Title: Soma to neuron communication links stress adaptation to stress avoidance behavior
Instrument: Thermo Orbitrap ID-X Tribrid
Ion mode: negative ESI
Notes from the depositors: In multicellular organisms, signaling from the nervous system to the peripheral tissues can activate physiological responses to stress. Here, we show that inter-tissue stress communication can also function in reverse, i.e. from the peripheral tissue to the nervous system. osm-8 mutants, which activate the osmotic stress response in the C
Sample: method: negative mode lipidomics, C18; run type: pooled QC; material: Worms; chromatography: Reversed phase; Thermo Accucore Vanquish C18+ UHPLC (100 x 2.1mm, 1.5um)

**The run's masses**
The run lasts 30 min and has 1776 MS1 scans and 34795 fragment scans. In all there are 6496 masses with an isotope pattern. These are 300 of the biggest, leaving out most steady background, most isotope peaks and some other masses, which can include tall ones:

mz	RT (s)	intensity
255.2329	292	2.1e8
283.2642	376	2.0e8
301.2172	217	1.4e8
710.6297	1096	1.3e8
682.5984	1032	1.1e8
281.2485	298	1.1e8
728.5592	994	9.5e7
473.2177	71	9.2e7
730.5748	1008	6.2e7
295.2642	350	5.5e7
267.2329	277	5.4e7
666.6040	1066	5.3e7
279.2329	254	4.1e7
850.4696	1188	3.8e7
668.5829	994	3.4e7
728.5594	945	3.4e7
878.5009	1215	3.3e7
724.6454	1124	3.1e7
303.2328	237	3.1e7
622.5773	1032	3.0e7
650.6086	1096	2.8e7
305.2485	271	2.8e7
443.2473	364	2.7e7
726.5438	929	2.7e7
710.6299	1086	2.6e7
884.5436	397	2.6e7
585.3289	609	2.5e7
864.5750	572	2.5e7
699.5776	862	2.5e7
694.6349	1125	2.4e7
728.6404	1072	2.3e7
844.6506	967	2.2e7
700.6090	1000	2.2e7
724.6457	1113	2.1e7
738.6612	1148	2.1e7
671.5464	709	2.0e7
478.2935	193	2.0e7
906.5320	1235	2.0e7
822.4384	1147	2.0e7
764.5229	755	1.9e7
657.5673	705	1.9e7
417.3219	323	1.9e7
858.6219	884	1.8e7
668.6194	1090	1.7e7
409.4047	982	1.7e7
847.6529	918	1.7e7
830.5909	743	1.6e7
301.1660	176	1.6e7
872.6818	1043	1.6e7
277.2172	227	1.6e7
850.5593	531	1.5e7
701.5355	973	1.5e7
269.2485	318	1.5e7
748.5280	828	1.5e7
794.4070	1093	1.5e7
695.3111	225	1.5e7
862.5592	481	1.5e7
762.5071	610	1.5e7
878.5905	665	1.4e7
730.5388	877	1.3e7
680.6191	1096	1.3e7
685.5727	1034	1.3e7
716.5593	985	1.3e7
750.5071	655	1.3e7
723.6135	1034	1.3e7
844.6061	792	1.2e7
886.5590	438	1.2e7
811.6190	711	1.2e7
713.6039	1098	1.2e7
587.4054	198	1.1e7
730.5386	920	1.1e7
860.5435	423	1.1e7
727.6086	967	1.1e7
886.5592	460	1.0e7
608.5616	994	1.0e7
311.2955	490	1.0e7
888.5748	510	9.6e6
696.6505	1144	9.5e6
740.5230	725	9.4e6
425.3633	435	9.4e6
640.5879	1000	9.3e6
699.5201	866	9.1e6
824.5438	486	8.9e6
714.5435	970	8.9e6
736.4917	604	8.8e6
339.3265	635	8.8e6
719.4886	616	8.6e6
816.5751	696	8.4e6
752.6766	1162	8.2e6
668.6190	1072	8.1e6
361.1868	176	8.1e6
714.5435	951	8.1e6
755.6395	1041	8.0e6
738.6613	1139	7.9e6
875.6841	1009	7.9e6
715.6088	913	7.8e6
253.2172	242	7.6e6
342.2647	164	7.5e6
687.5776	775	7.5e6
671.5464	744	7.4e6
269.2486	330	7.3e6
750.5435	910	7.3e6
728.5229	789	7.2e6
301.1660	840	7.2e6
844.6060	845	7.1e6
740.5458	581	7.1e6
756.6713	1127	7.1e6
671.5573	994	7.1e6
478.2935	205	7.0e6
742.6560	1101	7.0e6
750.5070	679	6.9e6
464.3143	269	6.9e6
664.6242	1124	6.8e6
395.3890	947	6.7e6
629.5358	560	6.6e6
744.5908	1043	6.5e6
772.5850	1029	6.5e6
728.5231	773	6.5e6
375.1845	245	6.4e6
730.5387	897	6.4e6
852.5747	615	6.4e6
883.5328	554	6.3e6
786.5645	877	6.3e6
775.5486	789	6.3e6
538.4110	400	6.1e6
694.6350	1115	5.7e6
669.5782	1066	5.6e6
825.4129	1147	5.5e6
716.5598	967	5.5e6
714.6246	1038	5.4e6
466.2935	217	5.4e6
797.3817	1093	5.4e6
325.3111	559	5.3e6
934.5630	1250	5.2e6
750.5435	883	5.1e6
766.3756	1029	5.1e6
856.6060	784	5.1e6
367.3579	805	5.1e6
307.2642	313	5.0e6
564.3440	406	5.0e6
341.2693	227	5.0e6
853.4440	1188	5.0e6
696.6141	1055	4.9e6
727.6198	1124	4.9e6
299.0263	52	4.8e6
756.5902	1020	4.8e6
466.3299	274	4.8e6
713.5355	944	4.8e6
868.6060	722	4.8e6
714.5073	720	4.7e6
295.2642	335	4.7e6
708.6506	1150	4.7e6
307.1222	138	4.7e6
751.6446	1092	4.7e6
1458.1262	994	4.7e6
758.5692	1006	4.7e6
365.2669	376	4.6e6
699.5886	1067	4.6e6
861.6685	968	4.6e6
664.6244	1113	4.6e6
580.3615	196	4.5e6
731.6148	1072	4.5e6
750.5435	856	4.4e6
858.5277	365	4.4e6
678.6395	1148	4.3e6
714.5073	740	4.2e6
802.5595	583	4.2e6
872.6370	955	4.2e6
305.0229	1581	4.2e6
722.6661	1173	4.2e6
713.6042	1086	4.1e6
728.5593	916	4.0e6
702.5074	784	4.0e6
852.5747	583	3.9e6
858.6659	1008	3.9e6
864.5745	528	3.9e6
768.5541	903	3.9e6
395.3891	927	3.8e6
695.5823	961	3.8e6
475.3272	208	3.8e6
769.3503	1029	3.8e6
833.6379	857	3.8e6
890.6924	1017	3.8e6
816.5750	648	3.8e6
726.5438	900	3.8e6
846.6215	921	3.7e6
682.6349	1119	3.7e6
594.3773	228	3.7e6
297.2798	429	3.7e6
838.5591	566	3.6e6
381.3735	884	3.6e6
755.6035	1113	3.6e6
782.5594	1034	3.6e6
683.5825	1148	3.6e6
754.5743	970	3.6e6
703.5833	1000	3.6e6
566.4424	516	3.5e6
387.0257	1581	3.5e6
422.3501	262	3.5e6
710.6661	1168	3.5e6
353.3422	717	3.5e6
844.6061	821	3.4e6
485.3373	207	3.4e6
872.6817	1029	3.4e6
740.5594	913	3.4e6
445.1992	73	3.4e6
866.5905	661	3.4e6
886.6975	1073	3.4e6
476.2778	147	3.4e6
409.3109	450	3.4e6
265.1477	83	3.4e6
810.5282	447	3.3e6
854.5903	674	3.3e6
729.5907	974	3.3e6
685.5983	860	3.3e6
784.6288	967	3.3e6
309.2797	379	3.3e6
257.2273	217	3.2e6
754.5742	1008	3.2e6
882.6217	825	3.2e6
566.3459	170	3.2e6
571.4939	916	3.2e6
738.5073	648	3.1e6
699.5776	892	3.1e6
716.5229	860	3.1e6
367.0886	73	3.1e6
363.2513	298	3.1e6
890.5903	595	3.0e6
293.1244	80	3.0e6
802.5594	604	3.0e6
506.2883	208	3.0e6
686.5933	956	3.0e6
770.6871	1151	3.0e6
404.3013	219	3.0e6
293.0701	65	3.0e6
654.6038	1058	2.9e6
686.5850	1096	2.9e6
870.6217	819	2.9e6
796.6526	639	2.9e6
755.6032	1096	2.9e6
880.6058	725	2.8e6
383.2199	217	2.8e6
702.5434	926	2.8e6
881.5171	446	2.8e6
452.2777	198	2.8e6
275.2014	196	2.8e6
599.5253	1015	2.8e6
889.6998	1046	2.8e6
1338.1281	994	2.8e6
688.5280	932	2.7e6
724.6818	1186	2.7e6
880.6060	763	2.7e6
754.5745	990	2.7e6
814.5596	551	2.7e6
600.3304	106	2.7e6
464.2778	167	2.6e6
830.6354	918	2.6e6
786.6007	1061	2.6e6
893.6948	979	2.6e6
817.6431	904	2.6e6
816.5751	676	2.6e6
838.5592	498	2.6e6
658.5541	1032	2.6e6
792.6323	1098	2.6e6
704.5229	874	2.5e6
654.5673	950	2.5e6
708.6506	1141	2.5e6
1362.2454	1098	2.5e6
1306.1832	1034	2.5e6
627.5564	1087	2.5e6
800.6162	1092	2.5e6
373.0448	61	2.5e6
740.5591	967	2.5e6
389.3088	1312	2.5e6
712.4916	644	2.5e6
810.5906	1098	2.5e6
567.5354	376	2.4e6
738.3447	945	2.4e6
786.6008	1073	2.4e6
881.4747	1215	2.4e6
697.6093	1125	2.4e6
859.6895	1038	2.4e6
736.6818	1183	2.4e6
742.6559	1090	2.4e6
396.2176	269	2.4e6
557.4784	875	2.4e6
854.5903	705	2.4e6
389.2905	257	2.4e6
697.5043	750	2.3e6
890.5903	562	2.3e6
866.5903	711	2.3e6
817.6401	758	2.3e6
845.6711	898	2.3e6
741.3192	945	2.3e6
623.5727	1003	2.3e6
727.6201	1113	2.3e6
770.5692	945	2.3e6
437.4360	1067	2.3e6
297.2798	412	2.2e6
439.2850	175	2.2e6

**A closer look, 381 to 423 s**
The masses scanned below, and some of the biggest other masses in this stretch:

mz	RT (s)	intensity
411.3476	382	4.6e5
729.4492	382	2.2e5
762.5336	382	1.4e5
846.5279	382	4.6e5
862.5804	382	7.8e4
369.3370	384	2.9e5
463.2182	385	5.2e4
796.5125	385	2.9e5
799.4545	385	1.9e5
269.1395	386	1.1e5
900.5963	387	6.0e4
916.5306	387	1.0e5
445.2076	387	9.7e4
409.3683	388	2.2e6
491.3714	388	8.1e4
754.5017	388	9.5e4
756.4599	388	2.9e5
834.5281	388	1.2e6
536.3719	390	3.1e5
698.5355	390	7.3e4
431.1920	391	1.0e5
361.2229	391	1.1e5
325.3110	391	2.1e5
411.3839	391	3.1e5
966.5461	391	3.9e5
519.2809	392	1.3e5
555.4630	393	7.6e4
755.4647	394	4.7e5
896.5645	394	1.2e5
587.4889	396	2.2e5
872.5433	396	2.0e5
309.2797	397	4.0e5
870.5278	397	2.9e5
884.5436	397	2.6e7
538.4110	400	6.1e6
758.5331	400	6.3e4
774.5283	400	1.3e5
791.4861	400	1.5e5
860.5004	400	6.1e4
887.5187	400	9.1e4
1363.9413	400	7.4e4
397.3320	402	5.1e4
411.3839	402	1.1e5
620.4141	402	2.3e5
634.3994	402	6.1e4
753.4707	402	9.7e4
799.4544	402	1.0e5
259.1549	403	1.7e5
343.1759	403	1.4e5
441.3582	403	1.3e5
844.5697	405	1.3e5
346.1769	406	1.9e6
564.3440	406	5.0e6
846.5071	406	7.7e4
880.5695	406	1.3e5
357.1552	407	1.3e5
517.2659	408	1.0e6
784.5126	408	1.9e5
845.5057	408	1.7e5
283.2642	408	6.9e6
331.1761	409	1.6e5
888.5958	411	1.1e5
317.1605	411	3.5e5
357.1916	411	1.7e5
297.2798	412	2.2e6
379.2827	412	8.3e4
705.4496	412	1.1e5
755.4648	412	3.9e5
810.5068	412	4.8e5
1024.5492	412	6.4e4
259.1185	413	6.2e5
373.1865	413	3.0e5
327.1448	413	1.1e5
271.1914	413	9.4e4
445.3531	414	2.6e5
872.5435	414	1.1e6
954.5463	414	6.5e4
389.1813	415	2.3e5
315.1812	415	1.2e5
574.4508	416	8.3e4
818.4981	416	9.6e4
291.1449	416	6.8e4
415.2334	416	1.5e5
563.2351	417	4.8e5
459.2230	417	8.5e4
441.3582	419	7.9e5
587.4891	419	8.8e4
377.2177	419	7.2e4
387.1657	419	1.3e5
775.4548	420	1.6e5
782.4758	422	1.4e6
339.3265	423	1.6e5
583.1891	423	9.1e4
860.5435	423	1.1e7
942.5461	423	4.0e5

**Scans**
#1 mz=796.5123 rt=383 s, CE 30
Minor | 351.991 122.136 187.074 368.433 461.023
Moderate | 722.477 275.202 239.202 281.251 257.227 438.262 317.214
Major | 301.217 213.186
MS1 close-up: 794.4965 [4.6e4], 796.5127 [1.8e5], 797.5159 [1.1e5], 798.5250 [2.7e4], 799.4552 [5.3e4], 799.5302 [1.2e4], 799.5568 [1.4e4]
The fragments point to phosphatidylcholine: PC 13:0_20:5, C41H72NO8P, [M+CH3COO]-. Chain lengths come from the fragments; sn-positions and double-bond positions are open.
Peak assignments: 187.074 = C5H16O5P- | 213.186 = C13H25O2- | 239.202 = C15H27O2- | 257.227 = C19H29- | 275.202 = C18H27O2- | 301.217 = C20H29O2- | 438.262 = C20H41NO7P- | 722.477 = C40H69NO8P- loss of C3H6O2

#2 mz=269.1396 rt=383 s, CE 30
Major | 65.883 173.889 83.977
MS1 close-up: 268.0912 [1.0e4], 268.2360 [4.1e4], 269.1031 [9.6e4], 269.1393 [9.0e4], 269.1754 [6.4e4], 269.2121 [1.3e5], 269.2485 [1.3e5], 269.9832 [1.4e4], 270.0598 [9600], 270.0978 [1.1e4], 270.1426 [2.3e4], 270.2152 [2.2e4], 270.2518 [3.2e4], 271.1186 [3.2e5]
Tentative composition C14H21O5-. This scan alone may not settle the call. The spectrum may be mixed.

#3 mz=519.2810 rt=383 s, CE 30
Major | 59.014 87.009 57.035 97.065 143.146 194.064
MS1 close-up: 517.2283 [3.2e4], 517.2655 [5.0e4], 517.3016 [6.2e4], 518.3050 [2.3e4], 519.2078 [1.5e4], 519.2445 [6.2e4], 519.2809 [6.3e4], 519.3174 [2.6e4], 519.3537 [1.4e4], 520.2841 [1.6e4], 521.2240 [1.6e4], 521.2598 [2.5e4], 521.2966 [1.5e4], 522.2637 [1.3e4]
Tentative composition C25H43O11-. This ion alone may not settle the call. Confidence 0.55. The spectrum may be mixed.
Peak assignments: 57.035 = C3H5O- | 59.014 = C2H3O2- | 87.009 = C3H3O3- | 97.065 = C6H9O-

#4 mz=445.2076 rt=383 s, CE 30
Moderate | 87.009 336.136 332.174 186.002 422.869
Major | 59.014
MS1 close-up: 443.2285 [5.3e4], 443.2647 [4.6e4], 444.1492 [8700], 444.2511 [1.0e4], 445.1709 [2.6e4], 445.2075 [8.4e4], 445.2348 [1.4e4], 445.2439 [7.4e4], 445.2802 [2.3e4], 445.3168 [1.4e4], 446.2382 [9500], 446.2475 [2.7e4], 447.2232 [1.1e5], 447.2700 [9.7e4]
Ion formula C21H33O10-; adduct and structure open. This scan alone may not settle the call. Confidence 0.94. The spectrum may be mixed.
Peak assignments: 59.014 = C2H3O2- | 87.009 = C3H3O3-

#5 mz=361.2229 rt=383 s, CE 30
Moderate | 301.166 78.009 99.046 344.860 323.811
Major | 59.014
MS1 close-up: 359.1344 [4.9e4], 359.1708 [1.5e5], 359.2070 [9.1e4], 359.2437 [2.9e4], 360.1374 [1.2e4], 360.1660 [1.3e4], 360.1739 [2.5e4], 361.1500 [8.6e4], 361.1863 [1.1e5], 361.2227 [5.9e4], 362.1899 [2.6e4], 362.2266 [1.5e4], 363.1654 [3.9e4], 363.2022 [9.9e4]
Tentative composition C18H33O7-. Confidence 0.86. The spectrum may be mixed.
Peak assignments: 59.014 = C2H3O2- | 99.046 = C5H7O2- | 301.166 = C15H25O6- loss of C3H8O

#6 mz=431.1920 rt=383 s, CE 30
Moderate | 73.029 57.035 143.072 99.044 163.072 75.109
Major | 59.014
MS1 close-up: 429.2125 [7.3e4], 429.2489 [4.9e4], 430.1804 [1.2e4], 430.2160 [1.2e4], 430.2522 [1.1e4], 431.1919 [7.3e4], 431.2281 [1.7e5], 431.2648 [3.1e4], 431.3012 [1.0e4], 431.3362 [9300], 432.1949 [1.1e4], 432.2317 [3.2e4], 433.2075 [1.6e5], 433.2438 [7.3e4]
Tentative composition C20H31O10-. Confidence 0.65. The spectrum may be mixed.
Peak assignments: 57.035 = C3H5O- | 59.014 = C2H3O2- | 73.029 = C3H5O2- | 99.044 = C5H7O2- | 143.072 = C7H11O3-

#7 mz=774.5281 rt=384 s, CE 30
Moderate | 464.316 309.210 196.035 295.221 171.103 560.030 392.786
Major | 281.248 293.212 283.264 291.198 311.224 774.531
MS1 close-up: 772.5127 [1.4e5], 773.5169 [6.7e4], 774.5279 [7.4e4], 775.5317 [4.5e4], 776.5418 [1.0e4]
Best formula C41H78NO10P as [M-H]-; not identified further.
Peak assignments: 171.103 = C9H15O3- | 281.248 = C18H33O2- | 283.264 = C18H35O2- | 291.198 = C18H27O3- | 293.212 = C18H29O3- | 309.210 = C21H27NO-• | 464.316 = C23H47NO6P- | 774.531 = C41H77NO10P- (precursor)

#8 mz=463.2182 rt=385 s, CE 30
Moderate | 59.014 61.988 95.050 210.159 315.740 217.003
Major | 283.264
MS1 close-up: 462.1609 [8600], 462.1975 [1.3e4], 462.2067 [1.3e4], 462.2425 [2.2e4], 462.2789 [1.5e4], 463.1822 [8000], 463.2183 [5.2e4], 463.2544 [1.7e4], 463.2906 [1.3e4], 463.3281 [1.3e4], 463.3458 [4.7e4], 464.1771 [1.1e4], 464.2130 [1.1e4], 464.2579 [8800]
Ion formula C21H35O11-; adduct and structure open. This ion alone may not settle the call. Confidence 0.94.
Peak assignments: 59.014 = C2H3O2- | 95.050 = C6H7O-

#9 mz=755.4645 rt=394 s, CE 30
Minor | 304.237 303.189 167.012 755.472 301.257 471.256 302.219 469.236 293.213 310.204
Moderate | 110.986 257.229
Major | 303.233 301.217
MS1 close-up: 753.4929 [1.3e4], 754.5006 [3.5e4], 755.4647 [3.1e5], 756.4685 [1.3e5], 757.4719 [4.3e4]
Likely formula C44H69O8P ([M-H]-, ion C44H68O8P-). Confidence 0.99. Class: Glycerophospholipids.
Peak assignments: 110.986 = CH4O4P- | 167.012 = C4H8O5P- | 301.217 = C20H29O2- | 303.233 = C20H31O2- | 755.472 = C44H68O8P- (precursor)
Structure candidates for C44H69O8P [M-H]-, most likely first: CCC=CCC=CCC=CCC=CCC=CCCCC(=O)OC(COC(=O)CCCC=CCC=CCC=CCC=CCCCCC)COP(=O)(O)OC (in silico): 0.15 | other: 0.85

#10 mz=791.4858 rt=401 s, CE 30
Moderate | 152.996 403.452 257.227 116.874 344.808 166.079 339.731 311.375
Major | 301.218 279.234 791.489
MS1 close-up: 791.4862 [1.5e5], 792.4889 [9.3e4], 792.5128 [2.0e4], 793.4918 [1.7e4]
Level 3: PG 18:2_20:5 | C44H73O10P | [M-H]-.
Peak assignments: 152.996 = C3H6O5P- | 166.079 = C13H10-• | 257.227 = C19H29- | 279.234 = C18H31O2- | 301.218 = C20H29O2- | 791.489 = C44H72O10P- (precursor)

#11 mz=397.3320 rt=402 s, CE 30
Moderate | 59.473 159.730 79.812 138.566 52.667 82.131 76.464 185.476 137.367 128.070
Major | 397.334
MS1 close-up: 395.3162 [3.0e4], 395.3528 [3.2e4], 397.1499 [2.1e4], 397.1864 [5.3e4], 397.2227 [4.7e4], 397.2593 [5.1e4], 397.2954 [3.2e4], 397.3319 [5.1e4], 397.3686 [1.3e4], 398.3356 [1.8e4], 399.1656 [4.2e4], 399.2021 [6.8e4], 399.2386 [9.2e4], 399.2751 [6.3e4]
Ion formula C24H45O4-; adduct and structure open. This scan alone may not settle the call. Much of the strong signal is not assigned to this ion. The spectrum may be mixed.

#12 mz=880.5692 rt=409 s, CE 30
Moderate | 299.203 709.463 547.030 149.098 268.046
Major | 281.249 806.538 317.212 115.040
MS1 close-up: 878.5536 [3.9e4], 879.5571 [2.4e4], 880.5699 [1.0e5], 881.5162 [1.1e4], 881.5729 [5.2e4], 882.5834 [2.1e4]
Likely formula C46H80NO9P ([M+CH3COO]-, ion C48H83NO11P-). Confidence 0.96. Class: Glycerophospholipids.
Peak assignments: 115.040 = C5H7O3- | 268.046 = C11H10NO7- | 281.249 = C18H33O2- | 299.203 = C20H27O2- | 317.212 = C20H29O3-

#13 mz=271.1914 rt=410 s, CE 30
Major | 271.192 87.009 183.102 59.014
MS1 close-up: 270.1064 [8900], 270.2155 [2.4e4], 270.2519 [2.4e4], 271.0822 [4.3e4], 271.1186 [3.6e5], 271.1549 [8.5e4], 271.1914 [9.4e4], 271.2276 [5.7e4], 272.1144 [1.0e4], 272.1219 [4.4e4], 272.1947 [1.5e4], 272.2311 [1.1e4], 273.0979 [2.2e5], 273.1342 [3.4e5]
Ion formula C15H27O4-; adduct and structure open. Confidence 0.99.
Peak assignments: 59.014 = C2H3O2- | 87.009 = C3H3O3- loss of C12H24O | 183.102 = C10H15O3- loss of C5H12O | 271.192 = C15H27O4- (precursor)

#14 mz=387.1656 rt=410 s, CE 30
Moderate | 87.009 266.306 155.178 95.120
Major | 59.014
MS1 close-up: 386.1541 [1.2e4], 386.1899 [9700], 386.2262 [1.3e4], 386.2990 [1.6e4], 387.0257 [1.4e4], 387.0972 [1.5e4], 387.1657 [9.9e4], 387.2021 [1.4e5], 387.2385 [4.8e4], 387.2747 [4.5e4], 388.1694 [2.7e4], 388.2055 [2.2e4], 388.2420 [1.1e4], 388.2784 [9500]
Ion formula C18H27O9-; adduct and structure open. Confidence 0.93.
Peak assignments: 59.014 = C2H3O2- | 87.009 = C3H3O3-

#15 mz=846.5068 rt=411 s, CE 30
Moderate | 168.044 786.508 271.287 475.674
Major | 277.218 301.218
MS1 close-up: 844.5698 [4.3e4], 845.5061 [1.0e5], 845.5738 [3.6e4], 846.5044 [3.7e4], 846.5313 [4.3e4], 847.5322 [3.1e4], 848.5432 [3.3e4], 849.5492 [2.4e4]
Tentative composition C44H78ClNO10P-. This ion alone may not settle the call. Confidence 0.53. The spectrum may be mixed.
Peak assignments: 168.044 = C5H11ClNO3- | 277.218 = C18H29O2- | 301.218 = C20H29O2-

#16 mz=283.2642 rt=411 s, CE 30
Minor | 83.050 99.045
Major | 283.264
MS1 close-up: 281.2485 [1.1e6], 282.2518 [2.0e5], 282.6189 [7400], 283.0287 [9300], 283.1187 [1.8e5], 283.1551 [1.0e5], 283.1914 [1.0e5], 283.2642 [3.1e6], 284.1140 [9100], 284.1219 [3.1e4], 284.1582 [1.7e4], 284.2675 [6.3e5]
Ion formula C18H35O2-; adduct and structure open. Confidence 1.00. Class: Fatty Acyls. Possibly formed in the source.
Peak assignments: 83.050 = C5H7O- | 99.045 = C5H7O2- loss of C13H28 | 283.264 = C18H35O2- (precursor)

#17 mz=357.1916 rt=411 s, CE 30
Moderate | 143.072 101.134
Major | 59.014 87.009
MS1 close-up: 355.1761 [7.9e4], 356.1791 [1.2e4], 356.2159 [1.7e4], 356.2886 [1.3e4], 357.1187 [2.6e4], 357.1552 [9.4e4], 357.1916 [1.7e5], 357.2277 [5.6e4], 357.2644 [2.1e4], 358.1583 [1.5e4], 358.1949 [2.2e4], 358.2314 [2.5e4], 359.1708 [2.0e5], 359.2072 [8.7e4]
Ion formula C18H29O7-; adduct and structure open. Confidence 0.93.
Peak assignments: 59.014 = C2H3O2- | 87.009 = C3H3O3- | 101.134 = C7H17- | 143.072 = C7H11O3-

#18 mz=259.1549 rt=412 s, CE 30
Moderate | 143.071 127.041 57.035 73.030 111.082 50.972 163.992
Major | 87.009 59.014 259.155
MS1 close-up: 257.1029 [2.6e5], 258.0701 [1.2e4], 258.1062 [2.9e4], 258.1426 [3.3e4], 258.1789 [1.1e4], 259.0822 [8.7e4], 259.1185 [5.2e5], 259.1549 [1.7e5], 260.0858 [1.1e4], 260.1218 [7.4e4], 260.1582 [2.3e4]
Ion formula C13H23O5-; adduct and structure open. Confidence 1.00.
Peak assignments: 57.035 = C3H5O- | 59.014 = C2H3O2- | 73.030 = C3H5O2- loss of C10H18O3 | 87.009 = C3H3O3- loss of C10H20O2 | 111.082 = C7H11O- loss of C6H12O4 | 127.041 = C6H7O3- loss of C7H16O2 | 143.071 = C7H11O3- loss of C6H12O2 | 259.155 = C13H23O5- (precursor)

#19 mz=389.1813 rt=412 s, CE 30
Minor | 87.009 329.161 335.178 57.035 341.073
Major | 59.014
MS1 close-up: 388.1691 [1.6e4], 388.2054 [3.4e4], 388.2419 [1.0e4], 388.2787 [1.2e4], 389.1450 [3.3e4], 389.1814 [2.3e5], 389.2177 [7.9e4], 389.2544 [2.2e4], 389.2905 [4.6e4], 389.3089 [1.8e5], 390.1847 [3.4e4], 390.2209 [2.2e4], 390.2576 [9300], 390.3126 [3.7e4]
Ion formula C18H29O9-; adduct and structure open. Confidence 0.99.
Peak assignments: 57.035 = C3H5O- | 59.014 = C2H3O2- | 87.009 = C3H3O3- | 329.161 = C16H25O7- loss of C2H4O2

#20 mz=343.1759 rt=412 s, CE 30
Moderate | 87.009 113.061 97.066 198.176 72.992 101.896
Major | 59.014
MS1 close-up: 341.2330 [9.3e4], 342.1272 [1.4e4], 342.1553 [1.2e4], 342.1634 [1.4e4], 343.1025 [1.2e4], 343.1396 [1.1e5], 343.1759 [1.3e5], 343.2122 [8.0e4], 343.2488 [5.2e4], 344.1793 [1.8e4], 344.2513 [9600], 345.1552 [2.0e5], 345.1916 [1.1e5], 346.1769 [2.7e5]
Ion formula C17H27O7-; adduct and structure open. Confidence 0.98.
Peak assignments: 59.014 = C2H3O2- | 72.992 = C2HO3- | 87.009 = C3H3O3- | 97.066 = C6H9O- | 113.061 = C6H9O2-

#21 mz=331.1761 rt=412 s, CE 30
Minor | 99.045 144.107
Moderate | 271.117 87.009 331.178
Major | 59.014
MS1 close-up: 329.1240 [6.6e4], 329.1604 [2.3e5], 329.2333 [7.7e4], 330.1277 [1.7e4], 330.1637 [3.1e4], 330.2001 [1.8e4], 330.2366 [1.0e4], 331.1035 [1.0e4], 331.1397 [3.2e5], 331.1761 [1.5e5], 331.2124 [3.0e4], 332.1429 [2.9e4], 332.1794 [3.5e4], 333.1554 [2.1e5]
Ion formula C16H27O7-; adduct and structure open. Confidence 0.98.
Peak assignments: 59.014 = C2H3O2- | 87.009 = C3H3O3- | 99.045 = C5H7O2- | 331.178 = C16H27O7- (precursor)

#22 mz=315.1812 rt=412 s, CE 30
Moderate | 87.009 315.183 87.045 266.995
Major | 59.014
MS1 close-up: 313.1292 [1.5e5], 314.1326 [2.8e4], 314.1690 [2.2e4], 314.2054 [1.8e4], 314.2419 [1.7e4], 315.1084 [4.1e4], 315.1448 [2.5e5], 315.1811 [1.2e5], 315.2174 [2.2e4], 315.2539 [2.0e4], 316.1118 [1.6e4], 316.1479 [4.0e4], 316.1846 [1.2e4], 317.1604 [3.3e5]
Ion formula C16H27O6-; adduct and structure open. Confidence 0.99.
Peak assignments: 59.014 = C2H3O2- | 87.009 = C3H3O3- | 87.045 = C4H7O2- | 315.183 = C16H27O6- (precursor)

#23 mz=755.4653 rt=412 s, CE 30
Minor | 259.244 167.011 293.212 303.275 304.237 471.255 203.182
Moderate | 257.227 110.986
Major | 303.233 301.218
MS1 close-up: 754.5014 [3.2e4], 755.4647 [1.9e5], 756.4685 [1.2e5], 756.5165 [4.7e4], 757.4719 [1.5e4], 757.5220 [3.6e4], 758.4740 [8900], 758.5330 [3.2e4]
Likely formula C44H69O8P ([M-H]-, ion C44H68O8P-). Confidence 1.00. Class: Glycerophospholipids.
Peak assignments: 110.986 = CH4O4P- | 167.011 = C4H8O5P- | 257.227 = C19H29- | 259.244 = C19H31- | 293.212 = C18H29O3- | 301.218 = C20H29O2- | 303.233 = C20H31O2-
Structure candidates for C44H69O8P [M-H]-, most likely first: CCC=CCC=CCC=CCC=CCC=CCCCC(=O)OC(COC(=O)CCCC=CCC=CCC=CCC=CCCCCC)COP(=O)(O)OC (in silico): 0.15 | other: 0.85

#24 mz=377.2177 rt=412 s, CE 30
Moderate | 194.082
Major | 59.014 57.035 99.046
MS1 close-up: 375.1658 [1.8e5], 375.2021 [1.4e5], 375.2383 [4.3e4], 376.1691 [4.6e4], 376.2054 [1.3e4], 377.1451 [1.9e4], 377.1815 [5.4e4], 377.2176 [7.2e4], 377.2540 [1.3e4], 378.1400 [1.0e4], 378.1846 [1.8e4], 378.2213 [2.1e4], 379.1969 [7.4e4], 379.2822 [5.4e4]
Ion formula C18H33O8-; adduct and structure open. Confidence 0.94.
Peak assignments: 57.035 = C3H5O- | 59.014 = C2H3O2- | 99.046 = C5H7O2-

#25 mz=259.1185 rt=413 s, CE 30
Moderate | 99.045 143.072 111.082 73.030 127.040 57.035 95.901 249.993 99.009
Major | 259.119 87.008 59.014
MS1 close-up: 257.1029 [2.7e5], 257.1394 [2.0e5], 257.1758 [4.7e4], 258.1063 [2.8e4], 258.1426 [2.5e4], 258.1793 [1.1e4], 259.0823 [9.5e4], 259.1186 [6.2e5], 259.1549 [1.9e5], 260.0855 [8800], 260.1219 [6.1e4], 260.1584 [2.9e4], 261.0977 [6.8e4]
Ion formula C12H19O6-; adduct and structure open. Confidence 1.00.
Peak assignments: 57.035 = C3H5O- | 59.014 = C2H3O2- | 73.030 = C3H5O2- loss of C9H14O4 | 87.008 = C3H3O3- loss of C9H16O3 | 99.009 = C4H3O3- loss of C8H16O3 | 99.045 = C5H7O2- loss of C7H12O4 | 111.082 = C7H11O- loss of C5H8O5 | 127.040 = C6H7O3- loss of C6H12O3 | 143.072 = C7H11O3- loss of C5H8O3 | 259.119 = C12H19O6- (precursor)

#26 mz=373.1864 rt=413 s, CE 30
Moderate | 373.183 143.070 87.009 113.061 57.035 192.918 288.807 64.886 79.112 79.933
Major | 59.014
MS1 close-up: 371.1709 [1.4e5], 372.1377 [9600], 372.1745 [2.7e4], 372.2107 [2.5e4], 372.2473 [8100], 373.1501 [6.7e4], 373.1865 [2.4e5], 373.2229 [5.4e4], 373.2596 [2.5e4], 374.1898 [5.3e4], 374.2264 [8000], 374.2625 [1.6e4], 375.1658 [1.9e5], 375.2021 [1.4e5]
Ion formula C18H29O8-; adduct and structure open. Confidence 0.98.
Peak assignments: 57.035 = C3H5O- | 59.014 = C2H3O2- | 87.009 = C3H3O3- | 113.061 = C6H9O2- | 373.183 = C18H29O8- (precursor)

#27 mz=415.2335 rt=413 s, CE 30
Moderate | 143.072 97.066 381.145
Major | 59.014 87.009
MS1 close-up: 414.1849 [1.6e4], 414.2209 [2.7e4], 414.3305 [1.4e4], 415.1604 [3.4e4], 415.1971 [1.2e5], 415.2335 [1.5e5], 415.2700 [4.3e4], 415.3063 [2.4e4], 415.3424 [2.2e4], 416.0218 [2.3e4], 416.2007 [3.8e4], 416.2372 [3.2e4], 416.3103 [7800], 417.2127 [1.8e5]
Ion formula C21H35O8-; adduct and structure open. Confidence 0.98.
Peak assignments: 59.014 = C2H3O2- | 87.009 = C3H3O3- | 97.066 = C6H9O- | 143.072 = C7H11O3-

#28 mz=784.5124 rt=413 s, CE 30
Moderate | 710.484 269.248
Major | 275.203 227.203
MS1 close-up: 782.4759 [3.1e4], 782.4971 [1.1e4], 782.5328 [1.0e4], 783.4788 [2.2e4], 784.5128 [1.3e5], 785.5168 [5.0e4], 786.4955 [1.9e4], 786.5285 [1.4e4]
Likely formula C40H72NO8P ([M+CH3COO]-, ion C42H75NO10P-). Confidence 0.99. Class: Glycerophospholipids.
Peak assignments: 269.248 = C17H33O2-

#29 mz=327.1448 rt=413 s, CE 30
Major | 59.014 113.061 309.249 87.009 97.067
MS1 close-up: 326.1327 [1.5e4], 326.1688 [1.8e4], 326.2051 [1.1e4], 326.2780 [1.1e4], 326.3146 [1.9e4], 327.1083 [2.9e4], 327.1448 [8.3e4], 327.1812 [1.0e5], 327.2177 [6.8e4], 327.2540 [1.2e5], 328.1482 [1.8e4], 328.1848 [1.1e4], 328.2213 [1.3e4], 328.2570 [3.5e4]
Ion formula C16H23O7-; adduct and structure open. Confidence 0.90.
Peak assignments: 59.014 = C2H3O2- | 87.009 = C3H3O3- | 97.067 = C6H9O- | 113.061 = C6H9O2-

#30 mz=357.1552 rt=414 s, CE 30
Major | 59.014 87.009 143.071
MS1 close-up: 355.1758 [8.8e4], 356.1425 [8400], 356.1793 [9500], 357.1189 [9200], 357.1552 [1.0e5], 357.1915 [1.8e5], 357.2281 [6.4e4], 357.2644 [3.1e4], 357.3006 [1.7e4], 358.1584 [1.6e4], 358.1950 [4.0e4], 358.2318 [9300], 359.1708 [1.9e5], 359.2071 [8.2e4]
Ion formula C17H25O8-; adduct and structure open. Confidence 0.96.
Peak assignments: 59.014 = C2H3O2- | 87.009 = C3H3O3- | 143.071 = C7H11O3-

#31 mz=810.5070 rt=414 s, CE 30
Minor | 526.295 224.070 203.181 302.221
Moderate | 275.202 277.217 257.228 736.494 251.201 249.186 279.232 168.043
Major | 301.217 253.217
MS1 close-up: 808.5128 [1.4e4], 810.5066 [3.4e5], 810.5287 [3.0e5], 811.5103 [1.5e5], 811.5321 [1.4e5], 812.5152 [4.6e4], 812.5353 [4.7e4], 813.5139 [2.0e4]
Likely formula C47H74NO8P ([M-H]-, ion C47H73NO8P-). Confidence 0.97. Class: Glycerophospholipids.
Peak assignments: 168.043 = C4H11NO4P- | 203.181 = C15H23- | 224.070 = C7H15NO5P- | 249.186 = C16H25O2- | 251.201 = C16H27O2- | 253.217 = C16H29O2- | 257.228 = C19H29- | 275.202 = C18H27O2- | 277.217 = C18H29O2- | 279.232 = C18H31O2- | 301.217 = C20H29O2- | 526.295 = C27H45NO7P-

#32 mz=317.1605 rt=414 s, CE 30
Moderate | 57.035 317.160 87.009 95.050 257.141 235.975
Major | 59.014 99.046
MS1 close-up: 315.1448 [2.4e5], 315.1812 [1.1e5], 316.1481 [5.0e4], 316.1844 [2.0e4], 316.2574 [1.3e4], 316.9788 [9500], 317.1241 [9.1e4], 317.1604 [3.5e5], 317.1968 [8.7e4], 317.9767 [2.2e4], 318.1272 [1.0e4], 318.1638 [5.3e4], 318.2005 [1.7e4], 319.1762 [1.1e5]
Tentative composition C15H25O7-. Confidence 0.84.
Peak assignments: 57.035 = C3H5O- | 59.014 = C2H3O2- | 87.009 = C3H3O3- | 95.050 = C6H7O- | 99.046 = C5H7O2- | 317.160 = C15H25O7- (precursor)

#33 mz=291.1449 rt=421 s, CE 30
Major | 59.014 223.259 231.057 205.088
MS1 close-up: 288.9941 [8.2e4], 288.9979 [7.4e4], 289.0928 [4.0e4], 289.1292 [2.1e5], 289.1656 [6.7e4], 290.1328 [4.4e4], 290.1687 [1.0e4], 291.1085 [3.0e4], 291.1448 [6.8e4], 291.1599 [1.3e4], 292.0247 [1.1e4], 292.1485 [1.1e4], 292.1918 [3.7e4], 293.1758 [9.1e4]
Ion formula C13H23O7-; adduct and structure open. This ion alone may not settle the call. Confidence 0.93.
Peak assignments: 59.014 = C2H3O2- | 205.088 = C12H13O3-

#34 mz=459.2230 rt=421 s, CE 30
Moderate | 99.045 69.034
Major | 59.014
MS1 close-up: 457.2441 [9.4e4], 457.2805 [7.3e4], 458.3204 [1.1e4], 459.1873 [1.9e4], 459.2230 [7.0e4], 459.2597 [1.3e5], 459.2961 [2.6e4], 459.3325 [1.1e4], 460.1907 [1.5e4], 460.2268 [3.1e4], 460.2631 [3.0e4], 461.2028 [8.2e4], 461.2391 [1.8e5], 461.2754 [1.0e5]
Ion formula C22H35O10-; adduct and structure open. Confidence 0.91.
Peak assignments: 59.014 = C2H3O2- | 69.034 = C4H5O- | 99.045 = C5H7O2-

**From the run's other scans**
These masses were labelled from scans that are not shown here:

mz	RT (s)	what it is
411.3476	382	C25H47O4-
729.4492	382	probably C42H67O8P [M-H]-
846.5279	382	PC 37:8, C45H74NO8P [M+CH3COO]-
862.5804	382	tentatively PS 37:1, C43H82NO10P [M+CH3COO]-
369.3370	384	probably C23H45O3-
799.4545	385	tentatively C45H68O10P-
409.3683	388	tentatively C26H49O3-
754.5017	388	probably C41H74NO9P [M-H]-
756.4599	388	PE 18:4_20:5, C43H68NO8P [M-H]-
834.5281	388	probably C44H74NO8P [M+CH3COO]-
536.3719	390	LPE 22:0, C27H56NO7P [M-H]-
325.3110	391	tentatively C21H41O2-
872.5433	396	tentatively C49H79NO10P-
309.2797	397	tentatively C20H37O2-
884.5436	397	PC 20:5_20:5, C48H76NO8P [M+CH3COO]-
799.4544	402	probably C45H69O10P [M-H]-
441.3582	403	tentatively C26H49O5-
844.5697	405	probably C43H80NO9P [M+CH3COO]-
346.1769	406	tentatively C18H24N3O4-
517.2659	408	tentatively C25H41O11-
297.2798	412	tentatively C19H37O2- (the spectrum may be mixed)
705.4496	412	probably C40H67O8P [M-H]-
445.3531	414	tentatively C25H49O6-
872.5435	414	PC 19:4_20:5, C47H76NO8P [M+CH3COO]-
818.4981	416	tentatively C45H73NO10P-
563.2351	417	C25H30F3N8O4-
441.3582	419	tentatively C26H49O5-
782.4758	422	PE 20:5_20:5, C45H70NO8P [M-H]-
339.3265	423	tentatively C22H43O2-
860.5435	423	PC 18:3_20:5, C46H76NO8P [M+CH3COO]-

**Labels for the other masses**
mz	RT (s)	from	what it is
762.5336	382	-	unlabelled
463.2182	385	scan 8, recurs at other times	probably C21H35O11- (perhaps background, or a peak's tail)
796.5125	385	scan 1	PC 13:0_20:5, C41H72NO8P [M+CH3COO]-
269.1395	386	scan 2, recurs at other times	tentatively C14H21O5- (the spectrum may be mixed) (perhaps background, or a peak's tail)
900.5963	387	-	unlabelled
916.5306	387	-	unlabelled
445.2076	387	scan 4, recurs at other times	probably C21H33O10- (the spectrum may be mixed) (perhaps background, or a peak's tail)
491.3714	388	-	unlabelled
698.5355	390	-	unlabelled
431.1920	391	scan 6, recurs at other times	tentatively C20H31O10- (the spectrum may be mixed) (perhaps background, or a peak's tail)
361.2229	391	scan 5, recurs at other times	tentatively C18H33O7- (the spectrum may be mixed) (perhaps background, or a peak's tail)
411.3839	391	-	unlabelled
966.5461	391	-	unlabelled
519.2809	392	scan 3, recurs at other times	tentatively C25H43O11- (the spectrum may be mixed) (perhaps background, or a peak's tail)
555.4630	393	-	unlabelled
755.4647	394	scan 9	probably C44H69O8P [M-H]-
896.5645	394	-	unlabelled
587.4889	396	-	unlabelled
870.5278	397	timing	probably [M+HCOO]- of the molecule that gives 884.5436 (PC 20:5_20:5)
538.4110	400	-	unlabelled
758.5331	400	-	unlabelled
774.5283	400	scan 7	probably C41H78NO10P [M-H]-
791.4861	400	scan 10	PG 18:2_20:5 or its isomer BMP, C44H73O10P [M-H]-
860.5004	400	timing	probably [M+Cl]- of the molecule that gives 884.5436 (PC 20:5_20:5)
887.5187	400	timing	probably [M+NO3]- of the molecule that gives 884.5436 (PC 20:5_20:5)
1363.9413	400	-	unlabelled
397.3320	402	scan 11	probably C24H45O4- (the spectrum may be mixed)
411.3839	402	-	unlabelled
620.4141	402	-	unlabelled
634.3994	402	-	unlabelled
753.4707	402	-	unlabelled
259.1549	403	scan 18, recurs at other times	C13H23O5- (perhaps background, or a peak's tail)
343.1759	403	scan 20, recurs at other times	C17H27O7- (perhaps background, or a peak's tail)
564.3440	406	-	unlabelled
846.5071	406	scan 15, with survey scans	probably an isotope peak of 845.5057, and not the ion that its scan alone suggests
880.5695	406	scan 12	probably C46H80NO9P [M+CH3COO]-
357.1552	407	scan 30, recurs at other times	C17H25O8- (perhaps background, or a peak's tail)
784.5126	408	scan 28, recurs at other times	probably C40H72NO8P [M+CH3COO]- (perhaps background, or a peak's tail)
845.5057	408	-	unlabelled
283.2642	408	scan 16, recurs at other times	C18H35O2- (perhaps background, or a peak's tail)
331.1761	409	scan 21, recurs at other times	C16H27O7- (perhaps background, or a peak's tail)
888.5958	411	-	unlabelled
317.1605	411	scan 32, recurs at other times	tentatively C15H25O7- (perhaps background, or a peak's tail)
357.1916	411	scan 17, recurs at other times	C18H29O7- (perhaps background, or a peak's tail)
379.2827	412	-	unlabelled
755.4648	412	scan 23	probably C44H69O8P [M-H]-
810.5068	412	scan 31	probably C47H74NO8P [M-H]-
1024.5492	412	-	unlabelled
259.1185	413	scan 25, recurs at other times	C12H19O6- (perhaps background, or a peak's tail)
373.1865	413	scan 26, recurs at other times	C18H29O8- (perhaps background, or a peak's tail)
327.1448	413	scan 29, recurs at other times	C16H23O7- (perhaps background, or a peak's tail)
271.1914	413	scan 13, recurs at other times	C15H27O4- (perhaps background, or a peak's tail)
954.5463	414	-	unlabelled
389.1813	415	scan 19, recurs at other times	C18H29O9- (perhaps background, or a peak's tail)
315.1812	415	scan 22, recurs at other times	C16H27O6- (perhaps background, or a peak's tail)
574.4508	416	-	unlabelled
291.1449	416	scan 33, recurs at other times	probably C13H23O7- (perhaps background, or a peak's tail)
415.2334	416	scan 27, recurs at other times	C21H35O8- (perhaps background, or a peak's tail)
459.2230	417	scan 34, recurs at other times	C22H35O10- (perhaps background, or a peak's tail)
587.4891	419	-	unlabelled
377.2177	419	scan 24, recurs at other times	C18H33O8- (perhaps background, or a peak's tail)
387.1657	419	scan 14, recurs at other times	C18H27O9- (perhaps background, or a peak's tail)
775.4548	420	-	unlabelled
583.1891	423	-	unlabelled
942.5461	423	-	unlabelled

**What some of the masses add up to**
- At 397 s, 4 masses probably come from one molecule, PC 20:5_20:5 (C48H76NO8P): 884.5436 [M+CH3COO]-, 870.5278 [M+HCOO]-, 860.5004 [M+Cl]- and 887.5187 [M+NO3]-.